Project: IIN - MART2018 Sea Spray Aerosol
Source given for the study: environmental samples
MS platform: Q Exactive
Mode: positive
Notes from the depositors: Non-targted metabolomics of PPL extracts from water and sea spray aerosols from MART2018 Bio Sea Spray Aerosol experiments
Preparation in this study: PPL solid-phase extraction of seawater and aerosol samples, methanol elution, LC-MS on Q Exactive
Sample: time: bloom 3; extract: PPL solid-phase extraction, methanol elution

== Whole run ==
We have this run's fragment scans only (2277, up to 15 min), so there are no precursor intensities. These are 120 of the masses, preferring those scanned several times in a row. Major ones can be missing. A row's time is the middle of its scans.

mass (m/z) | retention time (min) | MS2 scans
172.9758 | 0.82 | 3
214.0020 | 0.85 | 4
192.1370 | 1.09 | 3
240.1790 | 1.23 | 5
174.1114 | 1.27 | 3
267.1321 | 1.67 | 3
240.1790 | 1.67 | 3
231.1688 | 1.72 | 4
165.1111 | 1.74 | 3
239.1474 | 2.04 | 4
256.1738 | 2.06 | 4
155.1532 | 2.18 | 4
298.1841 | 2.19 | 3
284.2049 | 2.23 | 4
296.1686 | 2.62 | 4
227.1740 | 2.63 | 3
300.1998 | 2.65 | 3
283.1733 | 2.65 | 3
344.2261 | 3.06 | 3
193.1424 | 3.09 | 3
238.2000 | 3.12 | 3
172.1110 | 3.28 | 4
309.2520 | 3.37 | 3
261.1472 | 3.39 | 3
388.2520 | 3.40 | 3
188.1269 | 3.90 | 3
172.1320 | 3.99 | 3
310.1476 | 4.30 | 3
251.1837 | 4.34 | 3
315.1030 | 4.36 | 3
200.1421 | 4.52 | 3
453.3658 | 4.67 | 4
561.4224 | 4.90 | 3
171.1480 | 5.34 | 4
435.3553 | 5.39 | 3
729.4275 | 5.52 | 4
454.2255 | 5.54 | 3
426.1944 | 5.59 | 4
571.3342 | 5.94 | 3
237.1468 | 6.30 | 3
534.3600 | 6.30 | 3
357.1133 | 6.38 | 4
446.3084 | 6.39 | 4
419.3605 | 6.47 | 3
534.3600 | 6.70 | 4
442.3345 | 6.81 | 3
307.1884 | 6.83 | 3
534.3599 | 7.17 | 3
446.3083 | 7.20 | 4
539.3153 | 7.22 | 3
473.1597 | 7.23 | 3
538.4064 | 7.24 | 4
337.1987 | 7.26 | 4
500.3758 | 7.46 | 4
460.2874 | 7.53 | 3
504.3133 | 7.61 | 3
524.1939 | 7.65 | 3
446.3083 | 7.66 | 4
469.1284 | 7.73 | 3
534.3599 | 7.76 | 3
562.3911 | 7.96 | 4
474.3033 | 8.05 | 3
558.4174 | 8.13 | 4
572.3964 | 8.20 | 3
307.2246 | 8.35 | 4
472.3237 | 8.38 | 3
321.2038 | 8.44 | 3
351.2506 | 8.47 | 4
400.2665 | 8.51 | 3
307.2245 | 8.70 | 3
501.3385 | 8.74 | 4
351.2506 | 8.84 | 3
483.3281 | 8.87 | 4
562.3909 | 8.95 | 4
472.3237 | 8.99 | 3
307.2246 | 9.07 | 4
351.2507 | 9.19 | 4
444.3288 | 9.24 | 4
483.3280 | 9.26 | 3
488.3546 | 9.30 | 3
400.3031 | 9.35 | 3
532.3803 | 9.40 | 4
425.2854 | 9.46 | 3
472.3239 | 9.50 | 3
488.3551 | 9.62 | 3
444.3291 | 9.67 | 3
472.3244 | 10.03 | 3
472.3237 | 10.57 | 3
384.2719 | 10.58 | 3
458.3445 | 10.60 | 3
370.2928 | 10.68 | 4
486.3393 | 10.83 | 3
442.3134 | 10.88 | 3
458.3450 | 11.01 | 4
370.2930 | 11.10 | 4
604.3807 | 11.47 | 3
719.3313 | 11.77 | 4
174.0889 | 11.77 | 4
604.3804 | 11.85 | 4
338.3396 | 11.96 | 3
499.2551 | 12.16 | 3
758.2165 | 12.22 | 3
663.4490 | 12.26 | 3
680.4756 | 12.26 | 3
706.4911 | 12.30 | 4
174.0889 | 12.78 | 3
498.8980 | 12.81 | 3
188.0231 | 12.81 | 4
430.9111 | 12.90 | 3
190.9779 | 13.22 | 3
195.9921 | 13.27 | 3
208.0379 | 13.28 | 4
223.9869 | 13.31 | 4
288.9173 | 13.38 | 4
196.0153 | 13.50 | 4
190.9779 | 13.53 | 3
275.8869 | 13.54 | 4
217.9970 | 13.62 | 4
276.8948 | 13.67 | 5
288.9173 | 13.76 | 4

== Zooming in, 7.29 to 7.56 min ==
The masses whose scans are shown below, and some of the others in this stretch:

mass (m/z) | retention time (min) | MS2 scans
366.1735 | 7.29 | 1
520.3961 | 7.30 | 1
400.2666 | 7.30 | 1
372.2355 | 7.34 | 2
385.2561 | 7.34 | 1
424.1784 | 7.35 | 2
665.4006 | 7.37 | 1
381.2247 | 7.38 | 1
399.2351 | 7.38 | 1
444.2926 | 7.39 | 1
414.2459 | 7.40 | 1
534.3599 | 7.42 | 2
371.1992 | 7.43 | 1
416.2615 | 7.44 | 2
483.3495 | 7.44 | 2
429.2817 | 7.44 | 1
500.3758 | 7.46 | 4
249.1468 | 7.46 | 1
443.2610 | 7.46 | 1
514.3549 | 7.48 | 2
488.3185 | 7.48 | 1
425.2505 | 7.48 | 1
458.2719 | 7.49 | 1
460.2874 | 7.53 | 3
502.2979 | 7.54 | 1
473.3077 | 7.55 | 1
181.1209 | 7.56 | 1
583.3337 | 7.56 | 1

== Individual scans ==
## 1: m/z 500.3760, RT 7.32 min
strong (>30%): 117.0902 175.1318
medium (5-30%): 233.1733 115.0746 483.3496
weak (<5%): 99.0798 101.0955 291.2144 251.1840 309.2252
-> Likely PPG (8), CC(O)COC(C)COC(C)COC(C)COC(C)COC(C)COC(C)COC(C)CO (C24H50O9, [M+NH4]+).
Candidates for C24H50O9 [M+NH4]+, with the chance of each: PPG (8), CC(O)COC(C)COC(C)COC(C)COC(C)COC(C)COC(C)COC(C)CO 77% | OCCCOCCCOCCCOCCCOCCCOCCCOCCCOCCCO 5% | CC(O)COC(C)COC(C)COC(C)COCC(C)OCC(C)OCC(C)OCC(C)O 4% | not listed 14%
Fragment ions: 99.0798 C6H11O+ | 101.0955 C6H13O+ | 115.0746 C6H11O2+ | 117.0902 C6H13O2+ | 175.1318 C9H19O3+ | 233.1733 C12H25O4+ | 483.3496 C24H51O9+ (loss of NH3)

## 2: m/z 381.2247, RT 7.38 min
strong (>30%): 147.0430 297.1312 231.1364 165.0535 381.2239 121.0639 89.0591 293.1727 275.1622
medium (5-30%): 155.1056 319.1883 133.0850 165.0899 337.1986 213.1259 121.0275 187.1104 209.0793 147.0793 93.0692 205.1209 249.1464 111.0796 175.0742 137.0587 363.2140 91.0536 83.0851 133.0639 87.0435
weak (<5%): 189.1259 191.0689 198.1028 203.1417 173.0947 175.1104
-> The ion is C21H33O6+.
Fragment ions: 83.0851 C6H11+ | 87.0435 C4H7O2+ | 91.0536 C7H7+ | 93.0692 C7H9+ | 111.0796 C7H11O+ | 121.0275 C7H5O2+ | 121.0639 C8H9O+ | 133.0639 C9H9O+ | 137.0587 C8H9O2+ | 147.0430 C9H7O2+ | 147.0793 C10H11O+ | 155.1056 C9H15O2+ | 165.0535 C9H9O3+ | 165.0899 C10H13O2+ | 173.0947 C12H13O+ | 175.0742 C11H11O2+ | 175.1104 C12H15O+ | 187.1104 C13H15O+ | 189.1259 C13H17O+ | 191.0689 C11H11O3+ | 203.1417 C14H19O+ | 205.1209 C13H17O2+ | 209.0793 C11H13O4+ | 231.1364 C15H19O2+ | 249.1464 C15H21O3+ | 275.1622 C17H23O3+ | 293.1727 C17H25O4+ (loss of C4H8O2) | 297.1312 C15H21O6+ (loss of C6H12) | 319.1883 C19H27O4+ (loss of C2H6O2) | 337.1986 C19H29O5+ (loss of C2H4O) | 363.2140 C21H31O5+ (loss of H2O) | 381.2239 C21H33O6+ (precursor)

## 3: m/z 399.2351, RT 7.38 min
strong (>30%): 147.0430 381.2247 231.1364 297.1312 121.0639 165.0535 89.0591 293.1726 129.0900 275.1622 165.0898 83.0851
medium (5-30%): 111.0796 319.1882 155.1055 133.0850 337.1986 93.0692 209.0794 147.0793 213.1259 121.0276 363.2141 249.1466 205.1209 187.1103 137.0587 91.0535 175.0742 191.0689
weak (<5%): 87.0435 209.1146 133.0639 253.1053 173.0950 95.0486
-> The ion is C21H35O7+.
Fragment ions: 83.0851 C6H11+ | 87.0435 C4H7O2+ | 89.0591 C4H9O2+ | 91.0535 C7H7+ | 93.0692 C7H9+ | 111.0796 C7H11O+ | 121.0276 C7H5O2+ | 121.0639 C8H9O+ | 129.0900 C7H13O2+ | 133.0639 C9H9O+ | 133.0850 C6H13O3+ | 137.0587 C8H9O2+ | 147.0430 C9H7O2+ | 147.0793 C10H11O+ | 155.1055 C9H15O2+ | 165.0535 C9H9O3+ | 165.0898 C10H13O2+ | 175.0742 C11H11O2+ | 187.1103 C13H15O+ | 191.0689 C11H11O3+ | 205.1209 C13H17O2+ | 209.0794 C11H13O4+ | 213.1259 C15H17O+ | 249.1466 C15H21O3+ | 293.1726 C17H25O4+ | 297.1312 C15H21O6+ | 319.1882 C19H27O4+ | 337.1986 C19H29O5+ (loss of C2H6O2) | 363.2141 C21H31O5+ (loss of 2 H2O) | 381.2247 C21H33O6+ (loss of H2O)

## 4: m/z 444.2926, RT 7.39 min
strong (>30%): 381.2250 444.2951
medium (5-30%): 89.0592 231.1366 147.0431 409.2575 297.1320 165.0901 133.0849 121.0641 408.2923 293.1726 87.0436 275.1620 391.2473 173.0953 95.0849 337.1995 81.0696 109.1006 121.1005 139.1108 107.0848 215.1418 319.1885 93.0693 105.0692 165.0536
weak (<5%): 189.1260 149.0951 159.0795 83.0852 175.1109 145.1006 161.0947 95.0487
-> Best ion formula, uncertain: C23H42NO7+. This spectrum alone may not be enough to confirm it.
Fragment ions: 81.0696 C6H9+ | 83.0852 C6H11+ | 87.0436 C4H7O2+ | 89.0592 C4H9O2+ | 93.0693 C7H9+ | 95.0487 C6H7O+ | 95.0849 C7H11+ | 105.0692 C8H9+ | 107.0848 C8H11+ | 109.1006 C8H13+ | 121.0641 C8H9O+ | 121.1005 C9H13+ | 133.0849 C6H13O3+ | 139.1108 C9H15O+ | 145.1006 C11H13+ | 147.0431 C9H7O2+ | 149.0951 C10H13O+ | 159.0795 C11H11O+ | 161.0947 C11H13O+ | 165.0536 C9H9O3+ | 165.0901 C10H13O2+ | 173.0953 C12H13O+ | 175.1109 C12H15O+ | 189.1260 C13H17O+ | 215.1418 C15H19O+ | 231.1366 C15H19O2+ | 381.2250 C21H33O6+ | 444.2951 C23H42NO7+ (precursor)

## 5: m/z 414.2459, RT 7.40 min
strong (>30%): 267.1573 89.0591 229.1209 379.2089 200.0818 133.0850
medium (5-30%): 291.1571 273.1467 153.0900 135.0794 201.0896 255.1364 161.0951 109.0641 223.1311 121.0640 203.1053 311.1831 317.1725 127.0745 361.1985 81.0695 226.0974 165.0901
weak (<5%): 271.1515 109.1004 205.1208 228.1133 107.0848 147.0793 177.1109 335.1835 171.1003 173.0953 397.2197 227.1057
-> Ion C21H36NO7+, likely [M+NH4]+ of C21H32O7; structure open.
Fragment ions: 81.0695 C6H9+ | 89.0591 C4H9O2+ | 107.0848 C8H11+ | 109.0641 C7H9O+ | 109.1004 C8H13+ | 121.0640 C8H9O+ | 127.0745 C7H11O2+ | 133.0850 C6H13O3+ | 135.0794 C9H11O+ | 147.0793 C10H11O+ | 153.0900 C9H13O2+ | 161.0951 C11H13O+ | 165.0901 C10H13O2+ | 177.1109 C8H17O4+ | 200.0818 C13H12O2+• | 201.0896 C13H13O2+ | 203.1053 C13H15O2+ | 205.1208 C13H17O2+ | 223.1311 C13H19O3+ | 267.1573 C15H23O4+ | 271.1515 C14H23O5+ | 311.1831 C17H27O5+ | 317.1725 C19H25O4+ | 335.1835 C19H27O5+ | 361.1985 C21H29O5+ (loss of 2 H2O + NH3) | 379.2089 C21H31O6+ (loss of H2O + NH3)

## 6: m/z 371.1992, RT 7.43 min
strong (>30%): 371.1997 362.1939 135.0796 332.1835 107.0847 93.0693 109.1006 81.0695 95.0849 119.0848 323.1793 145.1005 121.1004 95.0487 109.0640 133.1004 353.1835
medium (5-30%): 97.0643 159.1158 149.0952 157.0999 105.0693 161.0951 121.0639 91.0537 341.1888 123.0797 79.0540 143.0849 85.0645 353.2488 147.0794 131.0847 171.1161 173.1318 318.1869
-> Losses from the precursor: CH2O to 341.1888. By mass alone: 173.1318 C13H17+, 171.1161 C13H15+, 159.1158 C12H15+, 157.0999 C12H13+, 149.0952 C10H13O+, 145.1005 C11H13+, 143.0849 C11H11+, 135.0796 C9H11O+, 133.1004 C10H13+, 131.0847 C10H11+, 123.0797 C8H11O+, 121.1004 C9H13+, 121.0639 C8H9O+, 119.0848 C9H11+, 109.1006 C8H13+, 109.0640 C7H9O+, 107.0847 C8H11+, 105.0693 C8H9+, 97.0643 C6H9O+, 95.0849 C7H11+, 95.0487 C6H7O+, 93.0693 C7H9+, 91.0537 C7H7+, 85.0645 C5H9O+, 81.0695 C6H9+, 79.0540 C6H7+.

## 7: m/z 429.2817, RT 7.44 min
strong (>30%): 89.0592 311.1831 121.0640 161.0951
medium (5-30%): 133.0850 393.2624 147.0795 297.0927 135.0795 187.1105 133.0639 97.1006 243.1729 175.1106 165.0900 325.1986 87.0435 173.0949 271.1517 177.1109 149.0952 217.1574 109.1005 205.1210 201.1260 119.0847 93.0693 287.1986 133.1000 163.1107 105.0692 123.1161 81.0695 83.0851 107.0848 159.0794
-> Ion C23H41O7+, likely [M+H]+ of C23H40O7; structure open.
Fragment ions: 81.0695 C6H9+ | 83.0851 C6H11+ | 87.0435 C4H7O2+ | 89.0592 C4H9O2+ | 93.0693 C7H9+ | 97.1006 C7H13+ | 105.0692 C8H9+ | 107.0848 C8H11+ | 109.1005 C8H13+ | 119.0847 C9H11+ | 121.0640 C8H9O+ | 123.1161 C9H15+ | 133.0639 C9H9O+ | 133.0850 C6H13O3+ | 133.1000 C10H13+ | 135.0795 C9H11O+ | 147.0795 C10H11O+ | 149.0952 C10H13O+ | 159.0794 C11H11O+ | 161.0951 C11H13O+ | 163.1107 C11H15O+ | 165.0900 C10H13O2+ | 173.0949 C12H13O+ | 175.1106 C12H15O+ | 177.1109 C8H17O4+ | 187.1105 C13H15O+ | 201.1260 C14H17O+ | 205.1210 C13H17O2+ | 217.1574 C15H21O+ | 271.1517 C14H23O5+ | 311.1831 C17H27O5+ | 325.1986 C18H29O5+

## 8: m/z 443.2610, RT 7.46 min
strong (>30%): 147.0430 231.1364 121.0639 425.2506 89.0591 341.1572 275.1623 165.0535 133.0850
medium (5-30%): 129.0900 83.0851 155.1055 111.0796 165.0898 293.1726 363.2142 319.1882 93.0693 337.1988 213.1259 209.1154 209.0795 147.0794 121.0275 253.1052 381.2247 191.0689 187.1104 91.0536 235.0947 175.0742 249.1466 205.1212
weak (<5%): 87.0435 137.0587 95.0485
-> The ion is C23H39O8+.
Fragment ions: 83.0851 C6H11+ | 87.0435 C4H7O2+ | 89.0591 C4H9O2+ | 91.0536 C7H7+ | 93.0693 C7H9+ | 95.0485 C6H7O+ | 111.0796 C7H11O+ | 121.0275 C7H5O2+ | 121.0639 C8H9O+ | 129.0900 C7H13O2+ | 133.0850 C6H13O3+ | 137.0587 C8H9O2+ | 147.0430 C9H7O2+ | 147.0794 C10H11O+ | 155.1055 C9H15O2+ | 165.0535 C9H9O3+ | 165.0898 C10H13O2+ | 175.0742 C11H11O2+ | 187.1104 C13H15O+ | 191.0689 C11H11O3+ | 205.1212 C13H17O2+ | 209.0795 C11H13O4+ | 209.1154 C12H17O3+ | 213.1259 C15H17O+ | 231.1364 C15H19O2+ | 235.0947 C13H15O4+ | 249.1466 C15H21O3+ | 253.1052 C13H17O5+ | 293.1726 C17H25O4+ | 337.1988 C19H29O5+ | 341.1572 C17H25O7+ | 363.2142 C21H31O5+ | 381.2247 C21H33O6+ (loss of C2H6O2) | 425.2506 C23H37O7+ (loss of H2O)

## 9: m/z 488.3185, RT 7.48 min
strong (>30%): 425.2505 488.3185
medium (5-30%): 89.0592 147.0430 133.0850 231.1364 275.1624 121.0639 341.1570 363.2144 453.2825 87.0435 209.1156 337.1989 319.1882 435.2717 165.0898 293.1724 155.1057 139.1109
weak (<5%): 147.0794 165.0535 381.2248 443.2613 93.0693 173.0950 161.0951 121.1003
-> Ion C25H46NO8+, likely [M+NH4]+ of C25H42O8; structure open. A better scan would help confirm this.
Fragment ions: 87.0435 C4H7O2+ | 89.0592 C4H9O2+ | 121.0639 C8H9O+ | 133.0850 C6H13O3+ | 139.1109 C9H15O+ | 147.0430 C9H7O2+ | 147.0794 C10H11O+ | 155.1057 C9H15O2+ | 165.0535 C9H9O3+ | 165.0898 C10H13O2+ | 209.1156 C12H17O3+ | 231.1364 C15H19O2+ | 425.2505 C23H37O7+ | 435.2717 C25H39O6+ (loss of 2 H2O + NH3) | 453.2825 C25H41O7+ (loss of H2O + NH3) | 488.3185 C25H46NO8+ (precursor)

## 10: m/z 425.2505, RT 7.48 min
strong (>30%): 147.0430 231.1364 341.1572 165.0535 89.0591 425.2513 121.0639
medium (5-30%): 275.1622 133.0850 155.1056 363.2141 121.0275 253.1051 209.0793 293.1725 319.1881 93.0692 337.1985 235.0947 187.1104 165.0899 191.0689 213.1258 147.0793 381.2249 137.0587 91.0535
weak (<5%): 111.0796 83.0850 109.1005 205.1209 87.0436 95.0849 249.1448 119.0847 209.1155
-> The ion is C23H37O7+.
Fragment ions: 89.0591 C4H9O2+ | 91.0535 C7H7+ | 93.0692 C7H9+ | 111.0796 C7H11O+ | 121.0275 C7H5O2+ | 121.0639 C8H9O+ | 133.0850 C6H13O3+ | 137.0587 C8H9O2+ | 147.0430 C9H7O2+ | 147.0793 C10H11O+ | 155.1056 C9H15O2+ | 165.0535 C9H9O3+ | 165.0899 C10H13O2+ | 187.1104 C13H15O+ | 191.0689 C11H11O3+ | 209.0793 C11H13O4+ | 213.1258 C15H17O+ | 231.1364 C15H19O2+ | 235.0947 C13H15O4+ | 253.1051 C13H17O5+ | 275.1622 C17H23O3+ | 293.1725 C17H25O4+ | 319.1881 C19H27O4+ | 337.1985 C19H29O5+ (loss of C4H8O2) | 341.1572 C17H25O7+ (loss of C6H12) | 363.2141 C21H31O5+ (loss of C2H6O2) | 381.2249 C21H33O6+ (loss of C2H4O) | 425.2513 C23H37O7+ (precursor)

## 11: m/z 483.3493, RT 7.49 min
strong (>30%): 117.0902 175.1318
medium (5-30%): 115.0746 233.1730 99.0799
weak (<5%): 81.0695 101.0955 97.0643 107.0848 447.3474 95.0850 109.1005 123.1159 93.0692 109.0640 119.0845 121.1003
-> Comes out with scan 1, and together they fit one molecule, C24H50O9, as [M+NH4]+ there and [M+H]+ here. [M+H]+ of C24H50O9; probably PPG (8), CC(O)COC(C)COC(C)COC(C)COC(C)COC(C)COC(C)COC(C)CO or a near isomer.
Candidates for C24H50O9 [M+H]+, with the chance of each: PPG (8), CC(O)COC(C)COC(C)COC(C)COC(C)COC(C)COC(C)COC(C)CO 33% | CC(O)COC(C)COC(C)COC(C)COCC(C)OCC(C)OCC(C)OCC(C)O 6% | not listed 61%
Fragment ions: 81.0695 C6H9+ | 97.0643 C6H9O+ | 99.0799 C6H11O+ | 101.0955 C6H13O+ | 115.0746 C6H11O2+ | 117.0902 C6H13O2+ | 175.1318 C9H19O3+ | 233.1730 C12H25O4+

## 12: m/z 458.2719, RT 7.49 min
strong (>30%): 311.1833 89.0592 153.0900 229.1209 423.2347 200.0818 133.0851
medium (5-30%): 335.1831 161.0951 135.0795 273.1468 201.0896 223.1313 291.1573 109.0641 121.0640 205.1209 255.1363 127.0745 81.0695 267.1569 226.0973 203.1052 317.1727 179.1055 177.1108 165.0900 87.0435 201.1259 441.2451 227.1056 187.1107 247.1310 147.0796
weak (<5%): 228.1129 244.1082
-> Ion C23H40NO8+, likely [M+NH4]+ of C23H36O8; structure open.
Fragment ions: 81.0695 C6H9+ | 87.0435 C4H7O2+ | 89.0592 C4H9O2+ | 109.0641 C7H9O+ | 121.0640 C8H9O+ | 127.0745 C7H11O2+ | 133.0851 C6H13O3+ | 135.0795 C9H11O+ | 147.0796 C10H11O+ | 153.0900 C9H13O2+ | 161.0951 C11H13O+ | 165.0900 C10H13O2+ | 177.1108 C8H17O4+ | 179.1055 C11H15O2+ | 187.1107 C13H15O+ | 200.0818 C13H12O2+• | 201.0896 C13H13O2+ | 201.1259 C14H17O+ | 203.1052 C13H15O2+ | 205.1209 C13H17O2+ | 223.1313 C13H19O3+ | 227.1056 C15H15O2+ | 229.1209 C15H17O2+ | 247.1310 C15H19O3+ | 267.1569 C15H23O4+ | 311.1833 C17H27O5+ | 423.2347 C23H35O7+ (loss of H2O + NH3) | 441.2451 C23H37O8+ (loss of NH3)

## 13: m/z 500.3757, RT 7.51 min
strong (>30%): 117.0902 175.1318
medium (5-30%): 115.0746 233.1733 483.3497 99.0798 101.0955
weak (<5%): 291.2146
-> Likely PPG (8), CC(O)COC(C)COC(C)COC(C)COC(C)COC(C)COC(C)COC(C)CO (C24H50O9, [M+NH4]+).
Candidates for C24H50O9 [M+NH4]+, with the chance of each: PPG (8), CC(O)COC(C)COC(C)COC(C)COC(C)COC(C)COC(C)COC(C)CO 77% | OCCCOCCCOCCCOCCCOCCCOCCCOCCCOCCCO 5% | CC(O)COC(C)COC(C)COC(C)COCC(C)OCC(C)OCC(C)OCC(C)O 4% | not listed 14%
Fragment ions: 99.0798 C6H11O+ | 101.0955 C6H13O+ | 115.0746 C6H11O2+ | 117.0902 C6H13O2+ | 175.1318 C9H19O3+ | 233.1733 C12H25O4+ | 483.3497 C24H51O9+ (loss of NH3)

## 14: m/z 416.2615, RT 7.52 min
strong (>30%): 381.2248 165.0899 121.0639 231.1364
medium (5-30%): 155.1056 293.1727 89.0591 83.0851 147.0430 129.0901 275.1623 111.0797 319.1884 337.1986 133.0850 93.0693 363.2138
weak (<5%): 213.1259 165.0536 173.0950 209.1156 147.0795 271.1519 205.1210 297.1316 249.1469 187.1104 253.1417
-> Ion C21H38NO7+, likely [M+NH4]+ of C21H34O7; structure open.
Fragment ions: 83.0851 C6H11+ | 89.0591 C4H9O2+ | 93.0693 C7H9+ | 111.0797 C7H11O+ | 121.0639 C8H9O+ | 129.0901 C7H13O2+ | 133.0850 C6H13O3+ | 147.0430 C9H7O2+ | 147.0795 C10H11O+ | 155.1056 C9H15O2+ | 165.0536 C9H9O3+ | 165.0899 C10H13O2+ | 173.0950 C12H13O+ | 205.1210 C13H17O2+ | 209.1156 C12H17O3+ | 213.1259 C15H17O+ | 271.1519 C14H23O5+ | 319.1884 C19H27O4+ | 337.1986 C19H29O5+ | 363.2138 C21H31O5+ (loss of 2 H2O + NH3) | 381.2248 C21H33O6+ (loss of H2O + NH3)

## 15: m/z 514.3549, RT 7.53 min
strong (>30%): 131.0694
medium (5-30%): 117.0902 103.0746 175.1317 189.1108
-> Ion C24H52NO10+, likely [M+NH4]+ of C24H48O10; structure open.
Candidates for C24H48O10 [M+NH4]+, with the chance of each: CC(O)COC(C)COC(C)COC(C)COC(C)COC(C)COC(C)COC(C)C(=O)O (in silico) 13% | CC(O)COC(C)COC(C)COC(C)COC(C)COC(C)COC(C)COCCC(=O)O 10% | CC(O)COC(C)COC(C)COC(C)C(=O)OC(C)COC(C)COC(C)COC(C)CO 4% | not listed 73%
Fragment ions: 103.0746 C5H11O2+ | 117.0902 C6H13O2+ | 131.0694 C6H11O3+ | 175.1317 C9H19O3+ | 189.1108 C9H17O4+

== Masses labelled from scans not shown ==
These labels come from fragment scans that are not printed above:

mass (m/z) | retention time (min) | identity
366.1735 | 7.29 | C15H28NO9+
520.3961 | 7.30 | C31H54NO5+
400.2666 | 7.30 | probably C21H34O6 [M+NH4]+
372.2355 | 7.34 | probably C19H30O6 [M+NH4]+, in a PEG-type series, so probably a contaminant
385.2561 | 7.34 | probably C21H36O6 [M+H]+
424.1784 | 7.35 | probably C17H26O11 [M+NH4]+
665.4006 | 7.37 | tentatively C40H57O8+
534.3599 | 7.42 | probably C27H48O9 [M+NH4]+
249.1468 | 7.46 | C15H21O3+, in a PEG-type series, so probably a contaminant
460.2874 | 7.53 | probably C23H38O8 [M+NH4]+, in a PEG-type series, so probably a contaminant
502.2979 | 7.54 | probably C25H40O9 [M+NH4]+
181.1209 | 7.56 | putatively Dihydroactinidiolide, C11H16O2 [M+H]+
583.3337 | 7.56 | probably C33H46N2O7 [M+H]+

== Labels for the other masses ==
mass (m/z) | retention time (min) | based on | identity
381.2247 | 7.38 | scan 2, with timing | probably [M+H-H2O]+ of the molecule that gives 416.2615 (C21H34O7), in a PEG-type series, so probably a contaminant
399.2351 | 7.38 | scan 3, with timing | probably [M+H]+ of the molecule that gives 416.2615 (C21H34O7), in a PEG-type series, so probably a contaminant
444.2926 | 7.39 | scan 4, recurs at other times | tentatively C23H42NO7+ (perhaps background, or a peak's tail)
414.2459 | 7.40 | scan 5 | probably C21H32O7 [M+NH4]+
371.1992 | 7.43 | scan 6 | unknown
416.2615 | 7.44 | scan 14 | probably C21H34O7 [M+NH4]+, in a PEG-type series, so probably a contaminant
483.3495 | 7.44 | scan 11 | likely PPG (8) or an isomer, C24H50O9 [M+H]+, usually a lab contaminant
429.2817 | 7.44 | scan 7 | probably C23H40O7 [M+H]+
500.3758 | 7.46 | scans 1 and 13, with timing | probably [M+NH4]+ of the molecule that gives 483.3495 (likely PPG (8) or an isomer), usually a lab contaminant
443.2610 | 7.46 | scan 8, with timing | probably [M+H]+ of the molecule that gives 460.2874 (C23H38O8), in a PEG-type series, so probably a contaminant
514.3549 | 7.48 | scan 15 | probably C24H48O10 [M+NH4]+
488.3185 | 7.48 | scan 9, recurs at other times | probably C25H42O8 [M+NH4]+ (perhaps background, or a peak's tail)
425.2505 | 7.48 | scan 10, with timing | probably [M+H-H2O]+ of the molecule that gives 460.2874 (C23H38O8), in a PEG-type series, so probably a contaminant
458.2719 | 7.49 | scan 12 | probably C23H36O8 [M+NH4]+
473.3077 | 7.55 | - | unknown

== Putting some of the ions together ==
- At 7.44 min, 3 masses probably come from one molecule, C21H34O7, in a PEG-type series, so probably a contaminant: 416.2615 [M+NH4]+, 399.2351 [M+H]+ and 381.2247 [M+H-H2O]+.
- At 7.44 min, 2 masses probably come from one molecule, likely PPG (8) or an isomer (C24H50O9), usually a lab contaminant: 483.3495 [M+H]+ and 500.3758 [M+NH4]+.
- At 7.53 min, 3 masses probably come from one molecule, C23H38O8, in a PEG-type series, so probably a contaminant: 460.2874 [M+NH4]+, 443.2610 [M+H]+ and 425.2505 [M+H-H2O]+.